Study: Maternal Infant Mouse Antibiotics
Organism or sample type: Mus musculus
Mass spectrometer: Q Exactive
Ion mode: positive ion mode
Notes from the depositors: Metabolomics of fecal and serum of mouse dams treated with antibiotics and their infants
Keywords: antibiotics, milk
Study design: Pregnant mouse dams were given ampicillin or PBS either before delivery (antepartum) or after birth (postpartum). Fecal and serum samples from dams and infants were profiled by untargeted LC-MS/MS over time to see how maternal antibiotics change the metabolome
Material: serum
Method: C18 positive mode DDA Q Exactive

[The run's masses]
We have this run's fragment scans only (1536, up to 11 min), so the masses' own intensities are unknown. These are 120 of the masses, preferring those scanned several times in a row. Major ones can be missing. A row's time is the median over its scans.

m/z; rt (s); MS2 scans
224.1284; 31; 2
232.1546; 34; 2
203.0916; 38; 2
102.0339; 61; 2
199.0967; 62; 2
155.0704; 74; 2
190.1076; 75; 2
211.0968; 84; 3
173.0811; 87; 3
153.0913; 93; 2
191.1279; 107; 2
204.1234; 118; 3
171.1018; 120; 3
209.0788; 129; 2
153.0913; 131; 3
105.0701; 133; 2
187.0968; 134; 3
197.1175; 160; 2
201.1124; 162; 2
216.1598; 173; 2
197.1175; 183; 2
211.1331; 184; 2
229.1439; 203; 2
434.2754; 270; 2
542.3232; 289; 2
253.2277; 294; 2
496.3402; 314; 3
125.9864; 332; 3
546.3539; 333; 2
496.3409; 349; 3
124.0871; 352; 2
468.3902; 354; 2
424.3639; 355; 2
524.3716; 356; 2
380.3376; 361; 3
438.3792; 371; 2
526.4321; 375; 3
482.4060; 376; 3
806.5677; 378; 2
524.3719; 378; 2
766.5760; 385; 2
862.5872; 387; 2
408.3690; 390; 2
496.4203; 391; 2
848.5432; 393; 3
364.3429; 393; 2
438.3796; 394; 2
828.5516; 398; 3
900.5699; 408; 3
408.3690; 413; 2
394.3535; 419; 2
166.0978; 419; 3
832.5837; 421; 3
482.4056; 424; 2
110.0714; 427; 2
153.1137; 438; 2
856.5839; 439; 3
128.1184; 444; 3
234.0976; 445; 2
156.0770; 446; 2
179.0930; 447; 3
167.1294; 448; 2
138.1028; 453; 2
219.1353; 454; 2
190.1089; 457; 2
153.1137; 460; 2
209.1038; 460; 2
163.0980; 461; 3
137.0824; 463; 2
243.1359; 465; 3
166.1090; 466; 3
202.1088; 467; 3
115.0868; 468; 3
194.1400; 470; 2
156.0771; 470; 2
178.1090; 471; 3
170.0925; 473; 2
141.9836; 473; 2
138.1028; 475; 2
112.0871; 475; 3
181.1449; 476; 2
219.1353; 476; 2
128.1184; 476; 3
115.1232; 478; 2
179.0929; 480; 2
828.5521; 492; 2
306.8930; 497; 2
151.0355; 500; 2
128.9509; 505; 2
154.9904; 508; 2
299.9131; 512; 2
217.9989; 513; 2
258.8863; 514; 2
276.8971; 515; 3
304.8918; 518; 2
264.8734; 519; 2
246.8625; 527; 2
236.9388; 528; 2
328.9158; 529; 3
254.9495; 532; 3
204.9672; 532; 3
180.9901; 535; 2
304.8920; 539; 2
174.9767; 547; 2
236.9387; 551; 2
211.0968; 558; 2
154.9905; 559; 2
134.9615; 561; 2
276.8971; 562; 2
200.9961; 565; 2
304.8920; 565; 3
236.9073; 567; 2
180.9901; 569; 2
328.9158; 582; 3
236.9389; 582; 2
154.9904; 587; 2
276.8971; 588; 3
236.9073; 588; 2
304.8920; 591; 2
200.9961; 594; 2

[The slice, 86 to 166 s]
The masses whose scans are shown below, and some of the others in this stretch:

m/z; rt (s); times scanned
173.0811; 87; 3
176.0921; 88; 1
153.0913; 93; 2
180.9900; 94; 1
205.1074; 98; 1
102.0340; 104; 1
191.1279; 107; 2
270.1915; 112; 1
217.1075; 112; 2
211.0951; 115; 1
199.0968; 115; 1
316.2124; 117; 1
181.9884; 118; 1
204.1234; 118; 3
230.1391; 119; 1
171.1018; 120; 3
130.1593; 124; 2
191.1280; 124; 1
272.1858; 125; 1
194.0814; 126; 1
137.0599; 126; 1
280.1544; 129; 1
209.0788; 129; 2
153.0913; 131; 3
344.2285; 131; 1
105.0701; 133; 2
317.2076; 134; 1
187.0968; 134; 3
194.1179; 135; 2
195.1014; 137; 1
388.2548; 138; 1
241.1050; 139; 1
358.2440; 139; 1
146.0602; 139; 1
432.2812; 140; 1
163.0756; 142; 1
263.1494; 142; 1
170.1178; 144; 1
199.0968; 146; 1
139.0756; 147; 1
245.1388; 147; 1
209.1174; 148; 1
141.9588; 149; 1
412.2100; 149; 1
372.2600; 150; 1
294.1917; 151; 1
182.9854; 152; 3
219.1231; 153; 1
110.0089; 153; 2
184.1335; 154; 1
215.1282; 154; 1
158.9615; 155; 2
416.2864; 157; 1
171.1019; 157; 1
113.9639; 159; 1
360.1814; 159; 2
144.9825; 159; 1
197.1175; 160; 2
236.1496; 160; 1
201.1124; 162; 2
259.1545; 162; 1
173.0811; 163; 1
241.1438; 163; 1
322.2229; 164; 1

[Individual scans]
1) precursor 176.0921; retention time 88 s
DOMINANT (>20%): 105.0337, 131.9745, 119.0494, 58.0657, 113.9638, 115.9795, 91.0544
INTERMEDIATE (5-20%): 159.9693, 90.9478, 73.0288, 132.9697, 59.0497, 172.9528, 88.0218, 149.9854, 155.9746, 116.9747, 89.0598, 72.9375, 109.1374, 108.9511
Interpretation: Tentative composition C7H14NO4+. Some main peaks are unassigned, so the spectrum may be mixed.

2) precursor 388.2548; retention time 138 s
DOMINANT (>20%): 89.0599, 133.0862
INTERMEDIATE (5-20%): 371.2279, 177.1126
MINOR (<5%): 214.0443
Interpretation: [M+NH4]+ of C16H34O9, probably Octaethylene glycol, OCCOCCOCCOCCOCCOCCOCCOCCO. Likely class: Organooxygen compounds.
Peaks: m/z 89.0599 C4H9O2+ (*CCOCCO); m/z 133.0862 C6H13O3+ (*CCOCCOCCO); m/z 177.1126 C8H17O4+ (*CCOCCOCCOCCO); m/z 371.2279 C16H35O9+ loss of NH3
Ranked candidates for C16H34O9 [M+NH4]+: Octaethylene glycol, OCCOCCOCCOCCOCCOCCOCCOCCO 0.89; not listed 0.11

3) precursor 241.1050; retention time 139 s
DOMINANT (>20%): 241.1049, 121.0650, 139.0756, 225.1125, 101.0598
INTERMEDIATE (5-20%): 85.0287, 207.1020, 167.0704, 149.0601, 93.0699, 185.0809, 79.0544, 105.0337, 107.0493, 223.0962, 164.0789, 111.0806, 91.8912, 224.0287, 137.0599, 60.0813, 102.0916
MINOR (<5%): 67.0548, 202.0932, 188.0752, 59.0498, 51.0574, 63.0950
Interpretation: [M+Na]+ of C10H18O5; a weak lead is 4-hydroxydecanedioic acid, O=C(O)CCCCCC(O)CCC(=O)O or something close to it. Likely class: Hydroxy acids and derivatives. Another ion of the same compound would help confirm this.
Peaks: m/z 59.0498 C3H7O+ loss of C7H11NaO4; m/z 67.0548 C5H7+ loss of C5H11NaO5; m/z 79.0544 C6H7+; m/z 85.0287 C4H5O2+ loss of C6H13NaO3; m/z 93.0699 C7H9+; m/z 101.0598 C5H9O2+ loss of C5H9NaO3; m/z 105.0337 C7H5O+; m/z 107.0493 C7H7O+; m/z 111.0806 C7H11O+ loss of C3H7NaO4; m/z 121.0650 C8H9O+; m/z 137.0599 C8H9O2+; m/z 139.0756 C8H11O2+; m/z 149.0601 C9H9O2+; m/z 167.0704 C9H11O3+; m/z 185.0809 C9H13O4+; m/z 241.1049 C10H18NaO5+ (precursor)

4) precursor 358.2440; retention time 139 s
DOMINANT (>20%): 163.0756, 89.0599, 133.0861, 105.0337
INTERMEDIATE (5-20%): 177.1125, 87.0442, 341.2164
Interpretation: [M+NH4]+ of C15H32O8; best candidate, uncertain: COCCOCCOCCOCCOCCOCCOCCO. Likely class: Organooxygen compounds.
Peaks: m/z 87.0442 C4H7O2+; m/z 89.0599 C4H9O2+; m/z 105.0337 C7H5O+; m/z 133.0861 C6H13O3+; m/z 163.0756 C10H11O2+; m/z 177.1125 C8H17O4+
Ranked candidates for C15H32O8 [M+NH4]+: COCCOCCOCCOCCOCCOCCOCCO 0.67; not listed 0.33

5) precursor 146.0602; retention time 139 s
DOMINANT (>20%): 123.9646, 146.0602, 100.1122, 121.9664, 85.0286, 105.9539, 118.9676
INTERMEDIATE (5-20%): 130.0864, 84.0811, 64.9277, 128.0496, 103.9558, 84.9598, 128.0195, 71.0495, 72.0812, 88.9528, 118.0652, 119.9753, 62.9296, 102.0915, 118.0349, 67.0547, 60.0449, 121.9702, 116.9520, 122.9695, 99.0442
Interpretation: Tentative composition C9H8NO+. This scan alone may not settle the call. Some main peaks are unassigned, so the spectrum may be mixed.

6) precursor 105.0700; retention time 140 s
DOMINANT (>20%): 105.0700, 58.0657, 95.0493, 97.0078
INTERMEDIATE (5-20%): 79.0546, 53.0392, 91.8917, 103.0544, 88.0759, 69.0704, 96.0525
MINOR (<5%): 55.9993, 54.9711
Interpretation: Ion formula C8H9+; adduct and structure open.

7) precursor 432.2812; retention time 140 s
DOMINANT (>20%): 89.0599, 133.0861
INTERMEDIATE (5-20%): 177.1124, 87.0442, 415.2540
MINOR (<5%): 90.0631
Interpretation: [M+NH4]+ of C18H38O10, probably Nonaethylene glycol, OCCOCCOCCOCCOCCOCCOCCOCCOCCO. Likely class: Organooxygen compounds.
Peaks: m/z 87.0442 C4H7O2+; m/z 89.0599 C4H9O2+ (*CCOCCO); m/z 133.0861 C6H13O3+ (*CCOCCOCCO); m/z 177.1124 C8H17O4+ (*CCOCCOCCOCCO); m/z 415.2540 C18H39O10+ loss of NH3
Ranked candidates for C18H38O10 [M+NH4]+: Nonaethylene glycol, OCCOCCOCCOCCOCCOCCOCCOCCOCCO 0.87; not listed 0.13

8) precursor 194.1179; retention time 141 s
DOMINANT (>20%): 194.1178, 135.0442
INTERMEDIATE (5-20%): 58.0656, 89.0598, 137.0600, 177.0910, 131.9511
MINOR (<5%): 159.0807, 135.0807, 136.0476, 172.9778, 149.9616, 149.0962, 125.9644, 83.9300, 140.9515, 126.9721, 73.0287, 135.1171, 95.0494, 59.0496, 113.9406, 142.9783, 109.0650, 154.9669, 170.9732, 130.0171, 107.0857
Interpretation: Tentative composition C11H16NO2+.
Peaks: m/z 58.0656 C3H8N+ loss of C8H8O2; m/z 59.0496 C3H7O+ loss of C8H9NO; m/z 73.0287 C3H5O2+ loss of C8H11N; m/z 95.0494 C6H7O+ loss of C5H9NO; m/z 107.0857 C8H11+ loss of C3H5NO2; m/z 109.0650 C7H9O+ loss of C4H7NO; m/z 135.0442 C8H7O2+ loss of C3H9N; m/z 135.0807 C9H11O+ loss of C2H5NO; m/z 135.1171 C10H15+ loss of CHNO2; m/z 137.0600 C8H9O2+ loss of C3H7N; m/z 149.0962 C10H13O+ loss of CH3NO; m/z 159.0807 C11H11O+ loss of H2O + NH3; m/z 177.0910 C11H13O2+ loss of NH3; m/z 194.1178 C11H16NO2+ (precursor)
Ranked candidates for C11H16NO2 [M]+: (3-carboxyphenyl)methyl-trimethylazanium, C[N+](C)(C)Cc1cccc(C(=O)O)c1 0.35; (4-carboxyphenyl)methyl-trimethylazanium, C[N+](C)(C)Cc1ccc(C(=O)O)cc1 0.05; not listed 0.60

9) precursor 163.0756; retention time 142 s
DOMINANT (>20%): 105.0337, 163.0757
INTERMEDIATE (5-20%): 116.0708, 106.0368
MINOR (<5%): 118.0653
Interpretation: C10H11O2+; most likely C10H10O2 as [M+H]+. No structure assigned. This scan alone may not settle the call.
Peaks: m/z 105.0337 C7H5O+ loss of C3H6O; m/z 163.0757 C10H11O2+ (precursor)
Ranked candidates for C10H10O2 [M+H]+: Allyl benzoate, C=CCOC(=O)c1ccccc1 0.09; 3-methyl-2,4-benzodioxepine, CC1OC=c2ccccc2=CO1 0.06; Benzoylacetone, CC(=O)CC(=O)c1ccccc1 0.04; not listed 0.81

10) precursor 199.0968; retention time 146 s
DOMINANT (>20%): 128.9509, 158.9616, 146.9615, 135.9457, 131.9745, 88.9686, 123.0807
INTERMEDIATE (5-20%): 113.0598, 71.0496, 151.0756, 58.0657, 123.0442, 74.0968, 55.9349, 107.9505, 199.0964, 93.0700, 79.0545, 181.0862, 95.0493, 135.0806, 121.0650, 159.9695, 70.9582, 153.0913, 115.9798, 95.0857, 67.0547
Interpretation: C10H15O4+; most likely C10H14O4 as [M+H]+. No structure assigned. Some main peaks are unassigned, so the spectrum may be mixed.

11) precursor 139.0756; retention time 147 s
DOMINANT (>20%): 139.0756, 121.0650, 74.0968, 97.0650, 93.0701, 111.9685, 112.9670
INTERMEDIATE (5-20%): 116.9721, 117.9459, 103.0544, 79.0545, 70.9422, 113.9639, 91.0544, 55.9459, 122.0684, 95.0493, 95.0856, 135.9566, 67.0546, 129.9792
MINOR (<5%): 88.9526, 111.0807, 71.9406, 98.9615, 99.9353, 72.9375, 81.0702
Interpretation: C8H11O2+; most likely C8H10O2 as [M+H]+. No structure assigned.
Peaks: m/z 67.0546 C5H7+ loss of C3H4O2; m/z 79.0545 C6H7+ loss of C2H4O2; m/z 81.0702 C6H9+ loss of C2H2O2; m/z 91.0544 C7H7+ loss of CH4O2; m/z 93.0701 C7H9+ loss of CH2O2; m/z 95.0493 C6H7O+ loss of C2H4O; m/z 95.0856 C7H11+ loss of CO2; m/z 97.0650 C6H9O+ loss of C2H2O; m/z 103.0544 C8H7+ loss of 2 H2O; m/z 111.0807 C7H11O+ loss of CO; m/z 121.0650 C8H9O+ loss of H2O; m/z 139.0756 C8H11O2+ (precursor)

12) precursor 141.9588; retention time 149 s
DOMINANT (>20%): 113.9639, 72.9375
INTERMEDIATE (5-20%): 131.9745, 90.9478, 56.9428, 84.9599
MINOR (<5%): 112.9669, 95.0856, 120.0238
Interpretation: Likely inorganic or metal-containing ion.

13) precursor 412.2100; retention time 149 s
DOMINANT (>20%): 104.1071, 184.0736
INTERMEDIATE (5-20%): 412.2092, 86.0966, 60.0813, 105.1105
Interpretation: A weak lead: LPC 9:1;O, C17H34NO8P, [M+H]+.
Peaks: m/z 60.0813 C3H10N+; m/z 86.0966 C5H12N+; m/z 104.1071 C5H14NO+; m/z 184.0736 C5H15NO4P+; m/z 412.2092 C17H35NO8P+ (precursor)

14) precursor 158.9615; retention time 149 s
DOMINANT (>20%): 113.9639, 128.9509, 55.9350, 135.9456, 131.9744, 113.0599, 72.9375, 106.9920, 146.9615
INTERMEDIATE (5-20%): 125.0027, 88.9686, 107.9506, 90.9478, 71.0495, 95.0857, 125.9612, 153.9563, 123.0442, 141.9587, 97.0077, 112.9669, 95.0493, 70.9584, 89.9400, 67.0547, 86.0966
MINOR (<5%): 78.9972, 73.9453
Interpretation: Likely salt cluster ion.

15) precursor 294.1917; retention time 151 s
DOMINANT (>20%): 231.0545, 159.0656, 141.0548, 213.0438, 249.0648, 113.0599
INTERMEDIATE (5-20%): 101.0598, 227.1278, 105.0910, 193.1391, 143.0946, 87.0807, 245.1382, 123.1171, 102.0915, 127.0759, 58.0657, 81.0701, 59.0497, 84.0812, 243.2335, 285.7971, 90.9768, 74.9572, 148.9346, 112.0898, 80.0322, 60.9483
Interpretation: Likely inorganic or metal-containing ion. This scan alone may not settle the call.

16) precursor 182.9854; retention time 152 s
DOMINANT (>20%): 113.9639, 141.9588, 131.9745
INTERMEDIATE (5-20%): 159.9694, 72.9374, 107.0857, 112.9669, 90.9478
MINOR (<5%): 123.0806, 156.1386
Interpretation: Likely inorganic or metal-containing ion.

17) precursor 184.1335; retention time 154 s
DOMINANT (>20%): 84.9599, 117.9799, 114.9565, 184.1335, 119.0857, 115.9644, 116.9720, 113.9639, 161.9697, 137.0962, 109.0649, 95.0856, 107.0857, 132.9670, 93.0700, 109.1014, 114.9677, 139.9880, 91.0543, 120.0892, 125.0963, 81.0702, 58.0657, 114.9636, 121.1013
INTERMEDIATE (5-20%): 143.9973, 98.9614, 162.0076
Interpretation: Tentative composition C10H18NO2+. Some main peaks are unassigned, so the spectrum may be mixed.

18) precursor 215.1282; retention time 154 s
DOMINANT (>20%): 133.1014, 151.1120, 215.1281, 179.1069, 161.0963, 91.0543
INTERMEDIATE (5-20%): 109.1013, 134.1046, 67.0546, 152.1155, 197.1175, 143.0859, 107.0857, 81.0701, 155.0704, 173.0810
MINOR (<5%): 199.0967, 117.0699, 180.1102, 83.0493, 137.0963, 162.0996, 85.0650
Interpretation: A weak lead: FA 11:2;O2, C11H18O4, [M+H]+.
Peaks: m/z 67.0546 C5H7+ loss of C6H12O4; m/z 81.0701 C6H9+ loss of C5H10O4; m/z 83.0493 C5H7O+ loss of C6H12O3; m/z 85.0650 C5H9O+ loss of C6H10O3; m/z 91.0543 C7H7+; m/z 107.0857 C8H11+ loss of C3H8O4; m/z 109.1013 C8H13+ loss of C3H6O4; m/z 117.0699 C9H9+; m/z 133.1014 C10H13+; m/z 137.0963 C9H13O+ loss of C2H6O3; m/z 143.0859 C11H11+; m/z 151.1120 C10H15O+ loss of CH2O2 + H2O; m/z 155.0704 C8H11O3+ loss of C3H8O; m/z 161.0963 C11H13O+ loss of 3 H2O; m/z 173.0810 C8H13O4+ loss of C3H6; m/z 179.1069 C11H15O2+ loss of 2 H2O; m/z 197.1175 C11H17O3+ loss of H2O; m/z 199.0967 C10H15O4+ loss of CH4; m/z 215.1281 C11H19O4+ (precursor)

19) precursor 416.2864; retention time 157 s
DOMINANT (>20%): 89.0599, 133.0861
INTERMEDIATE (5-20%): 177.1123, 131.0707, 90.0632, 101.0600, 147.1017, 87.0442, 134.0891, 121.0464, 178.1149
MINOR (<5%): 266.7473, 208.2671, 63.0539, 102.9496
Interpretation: C18H42NO9+; most likely C18H38O9 as [M+NH4]+. No structure assigned. Likely class: Organooxygen compounds.
Peaks: m/z 87.0442 C4H7O2+; m/z 89.0599 C4H9O2+; m/z 101.0600 C5H9O2+; m/z 131.0707 C6H11O3+; m/z 133.0861 C6H13O3+; m/z 147.1017 C7H15O3+; m/z 177.1123 C8H17O4+
Ranked candidates for C18H38O9 [M+NH4]+: 3,6,9,12,15,18,21,24-octaoxahexacosan-1-ol, CCOCCOCCOCCOCCOCCOCCOCCOCCO 0.41; not listed 0.59

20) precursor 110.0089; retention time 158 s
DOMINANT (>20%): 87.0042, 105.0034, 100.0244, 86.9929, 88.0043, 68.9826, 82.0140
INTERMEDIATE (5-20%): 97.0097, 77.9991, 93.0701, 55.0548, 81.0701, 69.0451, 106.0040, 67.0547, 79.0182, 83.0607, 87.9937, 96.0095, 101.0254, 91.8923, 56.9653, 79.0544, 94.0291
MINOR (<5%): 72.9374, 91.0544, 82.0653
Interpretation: Likely magnesium adduct ion: MgC3H4NO2+.

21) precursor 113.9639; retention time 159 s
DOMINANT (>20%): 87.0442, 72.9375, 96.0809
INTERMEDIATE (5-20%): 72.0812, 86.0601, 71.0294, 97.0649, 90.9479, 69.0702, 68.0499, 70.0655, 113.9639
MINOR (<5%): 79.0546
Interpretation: Likely iron adduct ion: FeC2H4NO+. This scan alone may not settle the call.

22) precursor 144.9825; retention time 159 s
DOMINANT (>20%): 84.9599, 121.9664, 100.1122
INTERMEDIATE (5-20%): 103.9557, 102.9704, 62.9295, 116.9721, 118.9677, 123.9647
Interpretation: Likely inorganic or metal-containing ion.

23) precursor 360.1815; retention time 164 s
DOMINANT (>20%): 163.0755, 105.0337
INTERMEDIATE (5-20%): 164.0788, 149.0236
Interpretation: [M+NH4]+ of C20H22O5; best candidate, uncertain: Di(propylene glycol) dibenzoate, CC(COCC(C)OC(=O)c1ccccc1)OC(=O)c1ccccc1. Likely class: Benzene and substituted derivatives.
Peaks: m/z 105.0337 C7H5O+; m/z 149.0236 C8H5O3+; m/z 163.0755 C10H11O2+ loss of C10H15NO3
Ranked candidates for C20H22O5 [M+NH4]+: Di(propylene glycol) dibenzoate, CC(COCC(C)OC(=O)c1ccccc1)OC(=O)c1ccccc1 0.63; 2-(2-benzoyloxypropoxy)propyl benzoate, CC(COC(=O)c1ccccc1)OCC(C)OC(=O)c1ccccc1 0.14; 2-(1-benzoyloxypropan-2-yloxy)propyl benzoate, CC(COC(=O)c1ccccc1)OC(C)COC(=O)c1ccccc1 0.06; 3-(3-benzoyloxypropoxy)propyl benzoate, O=C(OCCCOCCCOC(=O)c1ccccc1)c1ccccc1 0.04; not listed 0.13

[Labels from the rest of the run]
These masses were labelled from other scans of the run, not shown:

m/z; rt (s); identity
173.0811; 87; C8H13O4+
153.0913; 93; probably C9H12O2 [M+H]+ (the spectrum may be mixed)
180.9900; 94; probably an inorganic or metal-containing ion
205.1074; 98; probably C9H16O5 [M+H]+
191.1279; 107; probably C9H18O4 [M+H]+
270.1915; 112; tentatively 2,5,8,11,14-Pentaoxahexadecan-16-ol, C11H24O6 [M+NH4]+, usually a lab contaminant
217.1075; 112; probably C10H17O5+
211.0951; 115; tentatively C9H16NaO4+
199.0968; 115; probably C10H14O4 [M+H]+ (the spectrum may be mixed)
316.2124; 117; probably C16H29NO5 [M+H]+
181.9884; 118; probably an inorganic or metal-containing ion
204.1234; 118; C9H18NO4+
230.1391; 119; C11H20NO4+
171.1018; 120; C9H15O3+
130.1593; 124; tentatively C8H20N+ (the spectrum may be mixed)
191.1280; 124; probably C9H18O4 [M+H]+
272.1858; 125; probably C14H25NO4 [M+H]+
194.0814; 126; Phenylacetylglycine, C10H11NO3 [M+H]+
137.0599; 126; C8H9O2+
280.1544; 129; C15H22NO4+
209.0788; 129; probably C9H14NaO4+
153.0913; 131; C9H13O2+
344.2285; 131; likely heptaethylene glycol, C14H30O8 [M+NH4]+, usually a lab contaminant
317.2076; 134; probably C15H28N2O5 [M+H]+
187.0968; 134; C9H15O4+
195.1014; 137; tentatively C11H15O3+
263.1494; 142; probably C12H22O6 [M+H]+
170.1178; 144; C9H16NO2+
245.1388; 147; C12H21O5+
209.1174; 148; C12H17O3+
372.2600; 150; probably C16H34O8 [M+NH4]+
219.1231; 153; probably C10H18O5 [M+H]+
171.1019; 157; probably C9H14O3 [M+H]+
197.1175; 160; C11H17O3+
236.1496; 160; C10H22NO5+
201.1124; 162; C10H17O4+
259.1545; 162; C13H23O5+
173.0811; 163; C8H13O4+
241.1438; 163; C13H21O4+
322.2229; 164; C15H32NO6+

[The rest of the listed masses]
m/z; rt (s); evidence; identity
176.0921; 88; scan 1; tentatively C7H14NO4+ (the spectrum may be mixed)
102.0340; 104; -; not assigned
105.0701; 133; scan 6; probably C8H9+
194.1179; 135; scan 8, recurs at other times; tentatively C11H16NO2+ (perhaps background, or a peak's tail)
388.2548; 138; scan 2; likely Octaethylene glycol, C16H34O9 [M+NH4]+, usually a lab contaminant
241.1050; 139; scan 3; tentatively 4-hydroxydecanedioic acid or an isomer, C10H18O5 [M+Na]+
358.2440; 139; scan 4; tentatively COCCOCCOCCOCCOCCOCCOCCO, C15H32O8 [M+NH4]+, usually a lab contaminant
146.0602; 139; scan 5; tentatively C9H8NO+ (the spectrum may be mixed)
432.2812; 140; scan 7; likely Nonaethylene glycol, C18H38O10 [M+NH4]+, usually a lab contaminant
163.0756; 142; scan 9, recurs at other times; probably C10H10O2 [M+H]+ (perhaps background, or a peak's tail)
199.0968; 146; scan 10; probably C10H14O4 [M+H]+ (the spectrum may be mixed)
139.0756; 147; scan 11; probably C8H10O2 [M+H]+
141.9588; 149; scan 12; probably an inorganic or metal-containing ion
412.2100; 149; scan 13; tentatively LPC 9:1;O, C17H34NO8P [M+H]+
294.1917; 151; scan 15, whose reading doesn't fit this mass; not assigned
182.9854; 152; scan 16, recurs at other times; probably an inorganic or metal-containing ion (perhaps background, or a peak's tail)
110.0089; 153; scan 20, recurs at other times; probably a magnesium adduct ion (perhaps background, or a peak's tail)
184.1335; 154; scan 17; tentatively C10H18NO2+ (the spectrum may be mixed)
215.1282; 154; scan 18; tentatively FA 11:2;O2, C11H18O4 [M+H]+
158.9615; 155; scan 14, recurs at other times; probably a salt cluster ion (perhaps background, or a peak's tail)
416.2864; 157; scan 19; probably C18H38O9 [M+NH4]+
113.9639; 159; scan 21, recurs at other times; probably an iron adduct ion (perhaps background, or a peak's tail)
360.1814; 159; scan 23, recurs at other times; tentatively Di(propylene glycol) dibenzoate, C20H22O5 [M+NH4]+, usually a lab contaminant (perhaps background, or a peak's tail)
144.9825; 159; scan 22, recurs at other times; probably an inorganic or metal-containing ion (perhaps background, or a peak's tail)